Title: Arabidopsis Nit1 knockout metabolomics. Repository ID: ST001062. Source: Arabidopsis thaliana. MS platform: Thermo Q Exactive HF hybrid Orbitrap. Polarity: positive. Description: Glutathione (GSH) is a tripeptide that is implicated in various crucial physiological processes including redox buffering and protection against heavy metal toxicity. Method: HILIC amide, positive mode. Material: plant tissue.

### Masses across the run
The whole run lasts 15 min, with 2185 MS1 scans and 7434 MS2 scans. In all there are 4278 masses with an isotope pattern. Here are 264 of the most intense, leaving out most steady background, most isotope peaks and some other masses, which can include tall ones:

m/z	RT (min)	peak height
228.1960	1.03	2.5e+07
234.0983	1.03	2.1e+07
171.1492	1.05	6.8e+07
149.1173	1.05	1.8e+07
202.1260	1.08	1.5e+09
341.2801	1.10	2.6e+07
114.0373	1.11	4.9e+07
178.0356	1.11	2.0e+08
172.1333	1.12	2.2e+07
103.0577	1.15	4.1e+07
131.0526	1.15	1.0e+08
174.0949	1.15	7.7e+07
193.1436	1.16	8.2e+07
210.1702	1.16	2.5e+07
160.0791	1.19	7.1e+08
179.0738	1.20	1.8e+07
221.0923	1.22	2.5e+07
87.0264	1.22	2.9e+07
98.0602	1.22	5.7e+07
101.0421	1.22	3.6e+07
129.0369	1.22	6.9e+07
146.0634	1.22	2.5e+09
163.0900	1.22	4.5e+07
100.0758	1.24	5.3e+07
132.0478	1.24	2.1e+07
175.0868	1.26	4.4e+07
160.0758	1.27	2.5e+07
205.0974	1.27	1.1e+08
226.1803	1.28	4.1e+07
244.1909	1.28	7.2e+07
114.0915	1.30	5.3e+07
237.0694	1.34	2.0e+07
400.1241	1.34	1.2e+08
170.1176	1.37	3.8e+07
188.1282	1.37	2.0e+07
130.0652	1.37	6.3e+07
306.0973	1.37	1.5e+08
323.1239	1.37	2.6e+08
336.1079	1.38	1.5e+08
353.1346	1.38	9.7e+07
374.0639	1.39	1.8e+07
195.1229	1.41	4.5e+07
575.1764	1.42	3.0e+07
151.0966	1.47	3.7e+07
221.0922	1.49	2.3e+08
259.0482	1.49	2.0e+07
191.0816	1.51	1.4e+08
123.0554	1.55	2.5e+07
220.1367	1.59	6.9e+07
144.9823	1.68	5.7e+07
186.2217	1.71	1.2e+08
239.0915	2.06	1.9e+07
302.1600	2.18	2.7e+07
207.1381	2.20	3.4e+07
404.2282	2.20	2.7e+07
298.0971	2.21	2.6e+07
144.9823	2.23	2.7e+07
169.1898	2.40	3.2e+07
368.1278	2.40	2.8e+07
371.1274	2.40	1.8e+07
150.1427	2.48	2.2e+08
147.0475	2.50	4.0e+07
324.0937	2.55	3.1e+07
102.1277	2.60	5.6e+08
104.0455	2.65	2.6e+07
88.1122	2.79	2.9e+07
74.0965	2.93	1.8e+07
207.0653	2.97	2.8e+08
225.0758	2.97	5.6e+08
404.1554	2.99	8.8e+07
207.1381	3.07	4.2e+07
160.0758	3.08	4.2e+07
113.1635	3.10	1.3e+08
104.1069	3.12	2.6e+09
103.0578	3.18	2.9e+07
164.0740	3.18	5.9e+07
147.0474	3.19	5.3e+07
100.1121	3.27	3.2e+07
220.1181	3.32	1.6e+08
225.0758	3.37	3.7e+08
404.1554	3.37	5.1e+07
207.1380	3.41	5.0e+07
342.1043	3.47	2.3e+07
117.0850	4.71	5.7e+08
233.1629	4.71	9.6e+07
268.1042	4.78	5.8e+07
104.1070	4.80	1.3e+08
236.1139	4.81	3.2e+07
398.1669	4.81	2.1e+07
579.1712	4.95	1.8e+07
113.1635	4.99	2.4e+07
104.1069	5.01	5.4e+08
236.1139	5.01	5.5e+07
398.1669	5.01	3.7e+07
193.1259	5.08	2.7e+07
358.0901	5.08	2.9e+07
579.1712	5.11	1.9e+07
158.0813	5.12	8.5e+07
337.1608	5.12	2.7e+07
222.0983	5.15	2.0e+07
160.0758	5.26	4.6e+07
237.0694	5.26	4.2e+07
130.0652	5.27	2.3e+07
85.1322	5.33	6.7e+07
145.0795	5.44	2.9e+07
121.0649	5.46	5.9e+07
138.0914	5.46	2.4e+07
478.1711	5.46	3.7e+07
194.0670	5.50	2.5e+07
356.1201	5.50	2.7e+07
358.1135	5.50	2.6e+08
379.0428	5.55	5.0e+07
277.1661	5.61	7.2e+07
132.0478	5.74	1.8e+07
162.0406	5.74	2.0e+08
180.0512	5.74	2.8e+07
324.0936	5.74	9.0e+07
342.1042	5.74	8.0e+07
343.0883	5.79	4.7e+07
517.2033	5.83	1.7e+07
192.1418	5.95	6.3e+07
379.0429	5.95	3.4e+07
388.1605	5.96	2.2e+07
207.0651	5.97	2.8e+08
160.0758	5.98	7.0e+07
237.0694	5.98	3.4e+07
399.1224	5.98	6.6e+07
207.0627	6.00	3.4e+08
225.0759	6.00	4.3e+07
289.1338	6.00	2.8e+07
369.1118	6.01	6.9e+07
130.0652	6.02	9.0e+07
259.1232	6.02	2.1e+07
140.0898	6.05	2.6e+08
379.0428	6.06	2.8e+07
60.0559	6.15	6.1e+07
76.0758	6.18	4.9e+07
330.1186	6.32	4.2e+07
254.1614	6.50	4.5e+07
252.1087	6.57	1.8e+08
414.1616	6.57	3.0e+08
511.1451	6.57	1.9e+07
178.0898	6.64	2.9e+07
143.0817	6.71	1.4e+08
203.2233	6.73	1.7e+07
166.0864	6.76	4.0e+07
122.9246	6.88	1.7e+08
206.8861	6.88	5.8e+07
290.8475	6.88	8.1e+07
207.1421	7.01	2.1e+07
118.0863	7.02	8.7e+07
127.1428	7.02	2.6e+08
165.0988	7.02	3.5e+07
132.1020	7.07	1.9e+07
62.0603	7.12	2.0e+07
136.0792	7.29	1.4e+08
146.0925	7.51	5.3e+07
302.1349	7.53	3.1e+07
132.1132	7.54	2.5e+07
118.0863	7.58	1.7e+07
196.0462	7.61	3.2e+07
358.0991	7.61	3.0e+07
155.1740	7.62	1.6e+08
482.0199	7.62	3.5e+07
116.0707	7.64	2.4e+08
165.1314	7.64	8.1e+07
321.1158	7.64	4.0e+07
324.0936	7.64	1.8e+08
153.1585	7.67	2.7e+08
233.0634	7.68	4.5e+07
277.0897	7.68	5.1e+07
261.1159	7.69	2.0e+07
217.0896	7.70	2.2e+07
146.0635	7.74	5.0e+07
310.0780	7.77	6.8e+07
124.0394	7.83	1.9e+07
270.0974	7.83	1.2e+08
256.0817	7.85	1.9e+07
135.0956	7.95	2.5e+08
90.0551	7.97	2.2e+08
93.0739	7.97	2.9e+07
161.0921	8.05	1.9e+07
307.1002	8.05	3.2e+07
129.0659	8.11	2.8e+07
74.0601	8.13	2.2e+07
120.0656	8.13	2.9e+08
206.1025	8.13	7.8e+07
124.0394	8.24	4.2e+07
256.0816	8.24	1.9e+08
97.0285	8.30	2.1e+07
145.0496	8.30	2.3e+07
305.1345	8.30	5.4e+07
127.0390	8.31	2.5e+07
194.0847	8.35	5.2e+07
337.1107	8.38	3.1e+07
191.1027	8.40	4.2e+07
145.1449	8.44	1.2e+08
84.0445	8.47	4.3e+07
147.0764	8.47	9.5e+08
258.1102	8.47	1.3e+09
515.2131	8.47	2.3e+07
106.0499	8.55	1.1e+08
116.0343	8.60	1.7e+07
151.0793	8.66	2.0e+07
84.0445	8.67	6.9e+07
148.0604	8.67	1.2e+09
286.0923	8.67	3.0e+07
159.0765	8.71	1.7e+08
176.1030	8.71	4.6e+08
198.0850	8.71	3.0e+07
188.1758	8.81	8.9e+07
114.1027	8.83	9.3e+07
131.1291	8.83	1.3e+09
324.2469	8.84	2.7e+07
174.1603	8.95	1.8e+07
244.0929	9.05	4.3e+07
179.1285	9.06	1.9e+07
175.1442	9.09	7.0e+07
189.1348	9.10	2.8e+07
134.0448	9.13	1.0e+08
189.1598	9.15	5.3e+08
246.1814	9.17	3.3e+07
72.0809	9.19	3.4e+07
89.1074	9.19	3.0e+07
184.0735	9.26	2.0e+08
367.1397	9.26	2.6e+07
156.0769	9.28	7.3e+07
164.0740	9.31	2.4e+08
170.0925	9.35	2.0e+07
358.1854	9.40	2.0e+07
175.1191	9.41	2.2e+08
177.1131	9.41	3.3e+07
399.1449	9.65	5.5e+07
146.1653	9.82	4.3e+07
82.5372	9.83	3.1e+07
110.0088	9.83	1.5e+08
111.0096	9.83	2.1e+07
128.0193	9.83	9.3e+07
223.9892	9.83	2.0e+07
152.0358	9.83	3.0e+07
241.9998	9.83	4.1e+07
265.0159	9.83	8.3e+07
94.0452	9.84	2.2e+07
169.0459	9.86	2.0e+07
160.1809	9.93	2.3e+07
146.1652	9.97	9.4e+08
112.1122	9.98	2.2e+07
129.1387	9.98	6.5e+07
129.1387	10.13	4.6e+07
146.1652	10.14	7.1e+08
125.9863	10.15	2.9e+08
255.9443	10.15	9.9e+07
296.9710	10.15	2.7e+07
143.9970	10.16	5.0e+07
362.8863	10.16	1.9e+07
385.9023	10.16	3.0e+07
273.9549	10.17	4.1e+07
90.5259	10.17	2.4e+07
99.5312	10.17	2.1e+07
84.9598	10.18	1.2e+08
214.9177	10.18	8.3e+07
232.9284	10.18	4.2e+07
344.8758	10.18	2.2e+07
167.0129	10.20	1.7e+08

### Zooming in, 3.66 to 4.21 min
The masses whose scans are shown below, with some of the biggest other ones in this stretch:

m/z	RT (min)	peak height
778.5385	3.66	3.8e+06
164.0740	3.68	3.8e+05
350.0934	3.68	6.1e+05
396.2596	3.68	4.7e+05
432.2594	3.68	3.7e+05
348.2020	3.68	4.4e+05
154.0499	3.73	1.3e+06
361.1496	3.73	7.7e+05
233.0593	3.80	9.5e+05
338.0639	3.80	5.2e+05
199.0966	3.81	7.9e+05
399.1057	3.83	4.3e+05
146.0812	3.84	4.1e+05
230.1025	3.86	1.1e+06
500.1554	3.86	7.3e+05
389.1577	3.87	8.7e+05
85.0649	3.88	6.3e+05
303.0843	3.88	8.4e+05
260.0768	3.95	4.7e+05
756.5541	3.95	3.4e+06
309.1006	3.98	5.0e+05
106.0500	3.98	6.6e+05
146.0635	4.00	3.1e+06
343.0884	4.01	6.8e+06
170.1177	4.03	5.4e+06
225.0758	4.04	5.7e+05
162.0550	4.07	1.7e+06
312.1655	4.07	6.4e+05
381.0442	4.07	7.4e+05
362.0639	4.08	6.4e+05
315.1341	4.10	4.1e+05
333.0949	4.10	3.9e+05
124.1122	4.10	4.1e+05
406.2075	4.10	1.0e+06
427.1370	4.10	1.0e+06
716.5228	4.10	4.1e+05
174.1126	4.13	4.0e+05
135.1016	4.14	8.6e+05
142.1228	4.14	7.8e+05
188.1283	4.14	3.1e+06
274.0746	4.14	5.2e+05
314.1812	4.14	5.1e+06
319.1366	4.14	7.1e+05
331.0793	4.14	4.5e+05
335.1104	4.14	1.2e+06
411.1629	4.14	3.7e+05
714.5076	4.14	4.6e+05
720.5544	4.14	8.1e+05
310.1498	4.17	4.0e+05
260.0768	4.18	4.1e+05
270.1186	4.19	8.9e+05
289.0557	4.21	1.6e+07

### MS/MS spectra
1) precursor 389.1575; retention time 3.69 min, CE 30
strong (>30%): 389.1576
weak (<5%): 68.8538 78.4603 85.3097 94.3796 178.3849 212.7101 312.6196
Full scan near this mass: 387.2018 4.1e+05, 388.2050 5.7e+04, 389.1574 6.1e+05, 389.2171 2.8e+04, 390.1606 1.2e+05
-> Composition C16H30KO8+; not identified further. Another ion of the same compound would help confirm this.

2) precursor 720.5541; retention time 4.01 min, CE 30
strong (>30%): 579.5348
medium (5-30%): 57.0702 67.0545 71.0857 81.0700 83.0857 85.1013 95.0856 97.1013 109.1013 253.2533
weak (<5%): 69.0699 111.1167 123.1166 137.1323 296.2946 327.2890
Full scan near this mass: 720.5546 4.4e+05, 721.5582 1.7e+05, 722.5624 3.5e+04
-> Fragments are those of a phosphatidylethanolamine. Mass fits PE 34:0, C39H78NO8P, as [M+H]+.
Assigned peaks:
57.0702 C4H9+
67.0545 C5H7+
71.0857 C5H11+
81.0700 C6H9+
83.0857 C6H11+
85.1013 C6H13+
95.0856 C7H11+
97.1013 C7H13+
109.1013 C8H13+
123.1166 C9H15+
253.2533 C17H33O+
296.2946 C19H38NO+
579.5348 C37H71O4+ loss of C2H8NO4P

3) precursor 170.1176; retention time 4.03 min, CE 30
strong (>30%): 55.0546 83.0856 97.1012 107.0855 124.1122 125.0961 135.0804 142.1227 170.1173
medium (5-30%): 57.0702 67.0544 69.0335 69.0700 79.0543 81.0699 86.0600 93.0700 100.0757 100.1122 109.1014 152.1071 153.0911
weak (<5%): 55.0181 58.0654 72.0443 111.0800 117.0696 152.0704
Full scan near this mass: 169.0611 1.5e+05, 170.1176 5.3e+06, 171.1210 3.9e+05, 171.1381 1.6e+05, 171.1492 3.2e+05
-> Composition C9H16NO2+; not identified further. (p = 1.00).
Assigned peaks:
55.0181 C3H3O+ loss of C6H13NO
55.0546 C4H7+ loss of C5H9NO2
57.0702 C4H9+ loss of C5H7NO2
58.0654 C3H8N+ loss of C6H8O2
67.0544 C5H7+ loss of C4H9NO2
69.0335 C4H5O+ loss of C5H11NO
69.0700 C5H9+ loss of C4H7NO2
79.0543 C6H7+ loss of C3H9NO2
81.0699 C6H9+ loss of C3H7NO2
83.0856 C6H11+ loss of C3H5NO2
86.0600 C4H8NO+ loss of C5H8O
93.0700 C7H9+ loss of C2H7NO2
97.1012 C7H13+ loss of C2H3NO2
100.0757 C5H10NO+ loss of C4H6O
100.1122 C6H14N+ loss of C3H2O2
107.0855 C8H11+ loss of CH5NO2
109.1014 C8H13+ loss of CH3NO2
111.0800 C7H11O+ loss of C2H5NO
124.1122 C8H14N+ loss of CH2O2
125.0961 C8H13O+ loss of CH3NO
135.0804 C9H11O+ loss of H2O + NH3
142.1227 C8H16NO+ loss of CO
152.1071 C9H14NO+ loss of H2O
153.0911 C9H13O2+ loss of NH3
170.1173 C9H16NO2+ (precursor)

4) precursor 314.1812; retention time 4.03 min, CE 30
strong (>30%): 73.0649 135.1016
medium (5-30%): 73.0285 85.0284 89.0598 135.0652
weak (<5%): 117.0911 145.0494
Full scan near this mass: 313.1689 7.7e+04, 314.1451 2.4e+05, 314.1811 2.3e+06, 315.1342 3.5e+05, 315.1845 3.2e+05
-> Composition C12H28NO8+; not identified further. (p = 1.00).
Assigned peaks:
73.0285 C3H5O2+
73.0649 C4H9O+
85.0284 C4H5O2+
89.0598 C4H9O2+
117.0911 C6H13O2+ loss of C6H15NO6
135.0652 C5H11O4+ loss of C7H17NO4
135.1016 C6H15O3+ loss of C6H13NO5

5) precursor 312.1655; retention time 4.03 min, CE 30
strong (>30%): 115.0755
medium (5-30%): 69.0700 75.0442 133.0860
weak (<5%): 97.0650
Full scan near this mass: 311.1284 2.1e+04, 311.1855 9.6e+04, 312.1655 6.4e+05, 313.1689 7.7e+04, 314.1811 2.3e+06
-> Composition C12H26NO8+; not identified further. (p = 1.00).
Assigned peaks:
69.0700 C5H9+
75.0442 C3H7O2+
115.0755 C6H11O2+ loss of C6H15NO6
133.0860 C6H13O3+ loss of C6H13NO5

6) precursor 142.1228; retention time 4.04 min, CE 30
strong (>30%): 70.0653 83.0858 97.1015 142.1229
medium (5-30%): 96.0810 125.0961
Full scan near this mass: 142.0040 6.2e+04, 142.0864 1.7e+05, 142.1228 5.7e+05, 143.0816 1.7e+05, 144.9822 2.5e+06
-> Composition C8H16NO+; not identified further. (p = 1.00).
Assigned peaks:
70.0653 C4H8N+ loss of C4H8O
83.0858 C6H11+ loss of C2H5NO
96.0810 C6H10N+ loss of C2H6O
97.1015 C7H13+ loss of CH3NO
125.0961 C8H13O+ loss of NH3
142.1229 C8H16NO+ (precursor)

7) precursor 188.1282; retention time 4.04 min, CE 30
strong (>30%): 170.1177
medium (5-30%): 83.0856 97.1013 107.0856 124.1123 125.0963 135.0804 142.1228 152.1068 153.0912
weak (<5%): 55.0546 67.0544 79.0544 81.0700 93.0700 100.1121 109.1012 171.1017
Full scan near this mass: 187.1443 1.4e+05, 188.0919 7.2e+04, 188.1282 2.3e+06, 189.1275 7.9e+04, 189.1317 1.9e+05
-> Likely formula C9H17NO3 ([M+H]+, ion C9H18NO3+). (p = 0.98). Class: Fatty Acyls.
Assigned peaks:
83.0856 C6H11+ loss of C3H7NO3
97.1013 C7H13+ loss of C2H5NO3
107.0856 C8H11+
124.1123 C8H14N+ loss of CH2O2 + H2O
125.0963 C8H13O+ loss of CH5NO2
135.0804 C9H11O+ loss of 2 H2O + NH3
142.1228 C8H16NO+ loss of CH2O2
152.1068 C9H14NO+ loss of 2 H2O
153.0912 C9H13O2+ loss of H2O + NH3
170.1177 C9H16NO2+ loss of H2O
Ranked candidates for C9H17NO3 [M+H]+:
9-amino-9-oxononanoic acid, NC(=O)CCCCCCCC(=O)O, p=0.35
8-amino-7-oxononanoic acid, CC(N)C(=O)CCCCCC(=O)O, p=0.07
8-amino-2-methyl-8-oxooctanoic acid, CC(CCCCCC(N)=O)C(=O)O, p=0.05
other, p=0.53

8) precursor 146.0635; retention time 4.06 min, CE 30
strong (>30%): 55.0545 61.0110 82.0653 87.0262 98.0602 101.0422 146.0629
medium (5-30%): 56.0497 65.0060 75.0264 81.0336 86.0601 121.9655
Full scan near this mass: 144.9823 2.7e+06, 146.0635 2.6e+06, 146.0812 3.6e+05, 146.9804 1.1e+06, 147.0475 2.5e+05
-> Composition C6H12NOS+; not identified further. (p = 1.00). Class: Sulfoxides.
Assigned peaks:
55.0545 C4H7+ loss of C2H5NOS
56.0497 C3H6N+ loss of C3H6OS
61.0110 C2H5S+ loss of C4H7NO
65.0060 CH5OS+ loss of C5H7N
75.0264 C3H7S+ loss of C3H5NO
81.0336 C5H5O+
82.0653 C5H8N+ loss of CH4OS
86.0601 C4H8NO+ loss of C2H4S
87.0262 C4H7S+ loss of C2H5NO
98.0602 C5H8NO+ loss of CH4S
101.0422 C5H9S+ loss of CH3NO
146.0629 C6H12NOS+ (precursor)

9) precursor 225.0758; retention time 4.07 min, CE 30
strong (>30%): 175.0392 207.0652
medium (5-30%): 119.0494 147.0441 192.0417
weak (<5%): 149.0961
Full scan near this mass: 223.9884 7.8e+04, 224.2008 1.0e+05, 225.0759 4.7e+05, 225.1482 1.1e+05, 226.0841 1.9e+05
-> Putatively Sinapic acid (C11H12O5, [M+H]+): COc1cc(C=CC(=O)O)cc(OC)c1O.
Assigned peaks:
119.0494 C8H7O+ loss of C3H6O4
147.0441 C9H7O2+ coumaroyl acylium
175.0392 C10H7O3+
207.0652 C11H11O4+ loss of H2O

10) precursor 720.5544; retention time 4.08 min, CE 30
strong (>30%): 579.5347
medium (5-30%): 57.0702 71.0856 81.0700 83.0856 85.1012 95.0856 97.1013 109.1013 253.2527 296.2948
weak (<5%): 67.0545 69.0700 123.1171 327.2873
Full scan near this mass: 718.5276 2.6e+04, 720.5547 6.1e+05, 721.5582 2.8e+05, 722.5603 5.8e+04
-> [M+H]+ of PE 34:0, C39H78NO8P (rule-based lipid annotation).
Assigned peaks:
57.0702 C4H9+
71.0856 C5H11+
81.0700 C6H9+
83.0856 C6H11+
85.1012 C6H13+
95.0856 C7H11+
97.1013 C7H13+
109.1013 C8H13+
253.2527 C17H33O+
296.2948 C19H38NO+
579.5347 C37H71O4+ loss of C2H8NO4P

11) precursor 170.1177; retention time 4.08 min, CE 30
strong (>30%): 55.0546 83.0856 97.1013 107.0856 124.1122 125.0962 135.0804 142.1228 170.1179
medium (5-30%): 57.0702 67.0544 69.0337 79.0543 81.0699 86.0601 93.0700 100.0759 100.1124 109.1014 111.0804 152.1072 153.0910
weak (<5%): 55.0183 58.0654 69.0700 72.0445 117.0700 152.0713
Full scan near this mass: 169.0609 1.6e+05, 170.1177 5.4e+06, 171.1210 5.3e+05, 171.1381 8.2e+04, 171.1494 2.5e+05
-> Composition C9H16NO2+; not identified further. (p = 1.00).
Assigned peaks:
55.0183 C3H3O+ loss of C6H13NO
55.0546 C4H7+ loss of C5H9NO2
57.0702 C4H9+ loss of C5H7NO2
58.0654 C3H8N+ loss of C6H8O2
67.0544 C5H7+ loss of C4H9NO2
69.0337 C4H5O+ loss of C5H11NO
69.0700 C5H9+ loss of C4H7NO2
79.0543 C6H7+ loss of C3H9NO2
81.0699 C6H9+ loss of C3H7NO2
83.0856 C6H11+ loss of C3H5NO2
86.0601 C4H8NO+ loss of C5H8O
93.0700 C7H9+ loss of C2H7NO2
97.1013 C7H13+ loss of C2H3NO2
100.0759 C5H10NO+ loss of C4H6O
100.1124 C6H14N+ loss of C3H2O2
107.0856 C8H11+ loss of CH5NO2
109.1014 C8H13+ loss of CH3NO2
111.0804 C7H11O+ loss of C2H5NO
124.1122 C8H14N+ loss of CH2O2
125.0962 C8H13O+ loss of CH3NO
135.0804 C9H11O+ loss of H2O + NH3
142.1228 C8H16NO+ loss of CO
152.1072 C9H14NO+ loss of H2O
153.0910 C9H13O2+ loss of NH3
170.1179 C9H16NO2+ (precursor)

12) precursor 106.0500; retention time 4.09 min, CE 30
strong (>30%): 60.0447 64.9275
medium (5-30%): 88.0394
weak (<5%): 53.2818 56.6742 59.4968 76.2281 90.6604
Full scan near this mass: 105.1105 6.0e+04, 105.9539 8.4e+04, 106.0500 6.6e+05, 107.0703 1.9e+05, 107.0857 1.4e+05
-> Likely formula C3H7NO3 ([M+H]+, ion C3H8NO3+). (p = 0.97).
Assigned peaks:
60.0447 C2H6NO+ loss of CH2O2
88.0394 C3H6NO2+ loss of H2O
Ranked candidates for C3H7NO3 [M+H]+:
SERINE, NC(CO)C(=O)O, p=0.41
other, p=0.59

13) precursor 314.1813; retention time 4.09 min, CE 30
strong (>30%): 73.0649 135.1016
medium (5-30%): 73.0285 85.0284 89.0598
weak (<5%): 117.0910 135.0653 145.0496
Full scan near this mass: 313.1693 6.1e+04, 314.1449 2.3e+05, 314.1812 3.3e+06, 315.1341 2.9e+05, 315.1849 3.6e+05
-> Composition C12H28NO8+; not identified further. (p = 1.00). Class: Organooxygen compounds.
Assigned peaks:
73.0285 C3H5O2+
73.0649 C4H9O+
85.0284 C4H5O2+
89.0598 C4H9O2+
135.0653 C5H11O4+ loss of C7H17NO4
135.1016 C6H15O3+ loss of C6H13NO5

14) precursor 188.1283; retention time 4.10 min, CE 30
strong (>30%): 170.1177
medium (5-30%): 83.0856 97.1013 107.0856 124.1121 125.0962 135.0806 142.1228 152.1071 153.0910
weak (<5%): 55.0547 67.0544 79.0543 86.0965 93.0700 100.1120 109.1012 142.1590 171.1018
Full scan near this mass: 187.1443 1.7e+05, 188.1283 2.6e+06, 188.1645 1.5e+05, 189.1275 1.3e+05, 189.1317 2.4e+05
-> Likely formula C9H17NO3 ([M+H]+, ion C9H18NO3+). (p = 0.98).
Assigned peaks:
83.0856 C6H11+ loss of C3H7NO3
97.1013 C7H13+ loss of C2H5NO3
107.0856 C8H11+
124.1121 C8H14N+ loss of CH2O2 + H2O
125.0962 C8H13O+ loss of CH5NO2
135.0806 C9H11O+ loss of 2 H2O + NH3
142.1228 C8H16NO+ loss of CH2O2
152.1071 C9H14NO+ loss of 2 H2O
153.0910 C9H13O2+ loss of H2O + NH3
170.1177 C9H16NO2+ loss of H2O
Ranked candidates for C9H17NO3 [M+H]+:
9-amino-9-oxononanoic acid, NC(=O)CCCCCCCC(=O)O, p=0.35
8-amino-7-oxononanoic acid, CC(N)C(=O)CCCCCC(=O)O, p=0.07
8-amino-2-methyl-8-oxooctanoic acid, CC(CCCCCC(N)=O)C(=O)O, p=0.05
other, p=0.53

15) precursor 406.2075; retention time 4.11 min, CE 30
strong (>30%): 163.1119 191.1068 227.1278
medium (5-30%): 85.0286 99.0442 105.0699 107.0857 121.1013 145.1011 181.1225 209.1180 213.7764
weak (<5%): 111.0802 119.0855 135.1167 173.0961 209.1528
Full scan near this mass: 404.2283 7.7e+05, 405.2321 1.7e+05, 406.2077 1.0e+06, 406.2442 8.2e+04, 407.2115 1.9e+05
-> Likely formula C18H28O9 ([M+NH4]+, ion C18H32NO9+). (p = 0.99).
Assigned peaks:
85.0286 C4H5O2+
99.0442 C5H7O2+
105.0699 C8H9+
107.0857 C8H11+
121.1013 C9H13+
145.1011 C11H13+
163.1119 C11H15O+
181.1225 C11H17O2+
191.1068 C12H15O2+
209.1180 C12H17O3+ loss of C6H15NO6
227.1278 C12H19O4+ loss of C6H13NO5
Ranked candidates for C18H28O9 [M+NH4]+:
12:4+3O fatty acyl hexoside, O=C(O)CC1CCC(=O)C1CC=CCCOC1OC(CO)C(O)C(O)C1O, p=0.06
CC=CC(CC1C(=O)CCC1CC(=O)O)OC1OC(CO)C(O)C(O)C1O, p=0.05
other, p=0.89

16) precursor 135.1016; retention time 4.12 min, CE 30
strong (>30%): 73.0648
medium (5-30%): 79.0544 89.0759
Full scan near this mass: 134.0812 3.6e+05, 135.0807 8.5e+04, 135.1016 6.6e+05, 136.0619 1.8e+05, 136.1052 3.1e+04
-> Composition C6H15O3+; not identified further. May be an in-source fragment. (p = 1.00).
Assigned peaks:
73.0648 C4H9O+ loss of C2H6O2

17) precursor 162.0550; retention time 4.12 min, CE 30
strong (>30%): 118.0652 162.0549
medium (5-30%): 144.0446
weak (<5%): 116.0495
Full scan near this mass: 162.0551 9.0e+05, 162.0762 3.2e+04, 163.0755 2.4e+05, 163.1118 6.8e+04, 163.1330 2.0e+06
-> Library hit: Indole-3-carboxylic acid; C9H7NO2; [M+H]+; O=C(O)c1c[nH]c2ccccc12. Belongs to Indoles and derivatives.
Assigned peaks:
116.0495 C8H6N+ loss of CH2O2
118.0652 C8H8N+ loss of CO2
144.0446 C9H6NO+ loss of H2O
162.0549 C9H8NO2+ (precursor)

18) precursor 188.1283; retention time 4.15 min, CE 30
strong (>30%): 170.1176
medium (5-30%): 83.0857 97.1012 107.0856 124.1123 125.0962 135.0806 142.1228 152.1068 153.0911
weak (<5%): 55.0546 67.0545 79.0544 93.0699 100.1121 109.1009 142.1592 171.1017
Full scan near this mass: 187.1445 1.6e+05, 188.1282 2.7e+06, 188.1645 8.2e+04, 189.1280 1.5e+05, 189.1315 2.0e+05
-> Level 3: related to the [M+H]+ ion of Azelaic acid, O=C(O)CCCCCCCC(=O)O, with +HN -O (-0.9840 Da). So [M+H]+ of C9H17NO3. Probably O replaced by NH (such as acid to amide); the site is not known. The formula is firmer than the structure.
Assigned peaks:
55.0546 C4H7+ loss of C5H11NO3
67.0545 C5H7+ loss of C4H11NO3
79.0544 C6H7+
83.0857 C6H11+ loss of C3H7NO3
93.0699 C7H9+
97.1012 C7H13+ loss of C2H5NO3
107.0856 C8H11+
109.1009 C8H13+ loss of CH5NO3
124.1123 C8H14N+ loss of CH2O2 + H2O
125.0962 C8H13O+ loss of CH5NO2
135.0806 C9H11O+ loss of 2 H2O + NH3
142.1228 C8H16NO+ loss of CH2O2
152.1068 C9H14NO+ loss of 2 H2O
153.0911 C9H13O2+ loss of H2O + NH3
170.1176 C9H16NO2+ loss of H2O
171.1017 C9H15O3+ loss of NH3

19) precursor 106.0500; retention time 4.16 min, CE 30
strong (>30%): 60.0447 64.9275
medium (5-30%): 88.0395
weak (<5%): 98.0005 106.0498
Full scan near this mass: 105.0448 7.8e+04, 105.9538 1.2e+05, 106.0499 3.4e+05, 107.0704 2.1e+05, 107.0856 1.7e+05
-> Likely formula C3H7NO3 ([M+H]+, ion C3H8NO3+). (p = 0.97).
Assigned peaks:
60.0447 C2H6NO+ loss of CH2O2
88.0395 C3H6NO2+ loss of H2O
106.0498 C3H8NO3+ (precursor)
Ranked candidates for C3H7NO3 [M+H]+:
SERINE, NC(CO)C(=O)O, p=0.40
other, p=0.60

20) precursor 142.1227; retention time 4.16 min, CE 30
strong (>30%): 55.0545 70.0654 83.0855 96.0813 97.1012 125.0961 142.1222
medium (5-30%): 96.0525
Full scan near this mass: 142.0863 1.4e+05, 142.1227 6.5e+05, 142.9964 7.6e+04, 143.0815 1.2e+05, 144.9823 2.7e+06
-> Composition C8H16NO+; not identified further. (p = 1.00).
Assigned peaks:
55.0545 C4H7+ loss of C4H9NO
70.0654 C4H8N+ loss of C4H8O
83.0855 C6H11+ loss of C2H5NO
96.0813 C6H10N+ loss of C2H6O
97.1012 C7H13+ loss of CH3NO
125.0961 C8H13O+ loss of NH3
142.1222 C8H16NO+ (precursor)

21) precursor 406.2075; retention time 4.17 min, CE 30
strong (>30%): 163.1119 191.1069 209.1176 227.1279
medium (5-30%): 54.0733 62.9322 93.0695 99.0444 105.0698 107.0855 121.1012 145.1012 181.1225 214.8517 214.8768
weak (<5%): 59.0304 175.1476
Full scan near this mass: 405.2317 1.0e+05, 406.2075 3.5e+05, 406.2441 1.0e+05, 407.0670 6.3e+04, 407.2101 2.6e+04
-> Likely formula C18H28O9 ([M+NH4]+, ion C18H32NO9+). (p = 0.97).
Assigned peaks:
93.0695 C7H9+
99.0444 C5H7O2+
105.0698 C8H9+
107.0855 C8H11+
121.1012 C9H13+
145.1012 C11H13+
163.1119 C11H15O+
175.1476 C13H19+
181.1225 C11H17O2+
191.1069 C12H15O2+
209.1176 C12H17O3+ loss of C6H15NO6
227.1279 C12H19O4+ loss of C6H13NO5
Ranked candidates for C18H28O9 [M+NH4]+:
12:4+3O fatty acyl hexoside, O=C(O)CC1CCC(=O)C1CC=CCCOC1OC(CO)C(O)C(O)C1O, p=0.06
CC=CC(CC1C(=O)CCC1CC(=O)O)OC1OC(CO)C(O)C(O)C1O, p=0.05
other, p=0.89

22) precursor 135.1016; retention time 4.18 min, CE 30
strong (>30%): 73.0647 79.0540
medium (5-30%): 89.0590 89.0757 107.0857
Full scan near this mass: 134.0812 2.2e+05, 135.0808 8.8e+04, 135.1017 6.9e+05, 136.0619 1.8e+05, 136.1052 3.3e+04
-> Composition C6H15O3+; not identified further. (p = 1.00). Class: Organooxygen compounds. May be an in-source fragment.
Assigned peaks:
73.0647 C4H9O+ loss of C2H6O2
89.0590 C4H9O2+ loss of C2H6O

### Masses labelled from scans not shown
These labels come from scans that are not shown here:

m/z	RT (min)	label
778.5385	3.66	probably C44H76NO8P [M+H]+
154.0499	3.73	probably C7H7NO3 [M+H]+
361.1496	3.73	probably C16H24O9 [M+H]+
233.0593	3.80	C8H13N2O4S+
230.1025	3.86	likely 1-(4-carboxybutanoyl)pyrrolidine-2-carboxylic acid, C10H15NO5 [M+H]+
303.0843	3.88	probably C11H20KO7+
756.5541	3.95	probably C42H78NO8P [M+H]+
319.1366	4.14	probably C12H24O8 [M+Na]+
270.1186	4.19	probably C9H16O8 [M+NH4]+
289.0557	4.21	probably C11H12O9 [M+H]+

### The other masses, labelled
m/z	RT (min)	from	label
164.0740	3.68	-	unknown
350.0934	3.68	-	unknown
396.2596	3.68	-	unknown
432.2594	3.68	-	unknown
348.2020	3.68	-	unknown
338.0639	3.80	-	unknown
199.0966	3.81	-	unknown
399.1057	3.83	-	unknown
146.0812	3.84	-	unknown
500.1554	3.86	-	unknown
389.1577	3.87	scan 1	probably C16H30KO8+
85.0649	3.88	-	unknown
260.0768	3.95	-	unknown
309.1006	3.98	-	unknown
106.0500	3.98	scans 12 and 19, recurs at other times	probably C3H7NO3 [M+H]+ (perhaps background, or a peak's tail)
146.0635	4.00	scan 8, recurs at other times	C6H12NOS+ (perhaps background, or a peak's tail)
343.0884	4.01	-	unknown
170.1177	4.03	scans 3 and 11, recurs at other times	C9H16NO2+ (perhaps background, or a peak's tail)
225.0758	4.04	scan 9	putatively Sinapic acid, C11H12O5 [M+H]+
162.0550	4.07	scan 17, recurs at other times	putatively Indole-3-carboxylic acid, C9H7NO2 [M+H]+ (perhaps background, or a peak's tail)
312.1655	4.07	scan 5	C12H26NO8+
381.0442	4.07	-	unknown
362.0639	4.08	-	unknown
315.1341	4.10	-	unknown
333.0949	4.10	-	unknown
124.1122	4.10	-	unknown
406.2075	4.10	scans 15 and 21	probably C18H28O9 [M+NH4]+
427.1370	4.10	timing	probably [M+K]+ of the molecule that gives 406.2075 (C18H28O9)
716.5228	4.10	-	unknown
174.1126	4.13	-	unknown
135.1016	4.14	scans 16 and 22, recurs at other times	C6H15O3+ (perhaps background, or a peak's tail)
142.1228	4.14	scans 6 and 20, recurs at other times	C8H16NO+ (perhaps background, or a peak's tail)
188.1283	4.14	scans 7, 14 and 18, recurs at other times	probably C9H17NO3 [M+H]+ (perhaps background, or a peak's tail)
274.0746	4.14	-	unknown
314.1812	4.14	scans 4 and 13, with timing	probably [M+NH4]+ of the molecule that gives 319.1366 (C12H24O8)
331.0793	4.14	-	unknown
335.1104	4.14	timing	probably [M+K]+ of the molecule that gives 319.1366 (C12H24O8)
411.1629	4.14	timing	probably [M+Na]+ of the molecule that gives 406.2075 (C18H28O9)
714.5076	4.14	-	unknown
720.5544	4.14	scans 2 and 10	PE 34:0, C39H78NO8P [M+H]+
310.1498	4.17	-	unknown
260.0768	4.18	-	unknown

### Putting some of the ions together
- At 4.10 min, 3 masses probably come from one molecule, C18H28O9: 406.2075 [M+NH4]+, 411.1629 [M+Na]+ and 427.1370 [M+K]+.
- At 4.14 min, 3 masses probably come from one molecule, C12H24O8: 319.1366 [M+Na]+, 314.1812 [M+NH4]+ and 335.1104 [M+K]+.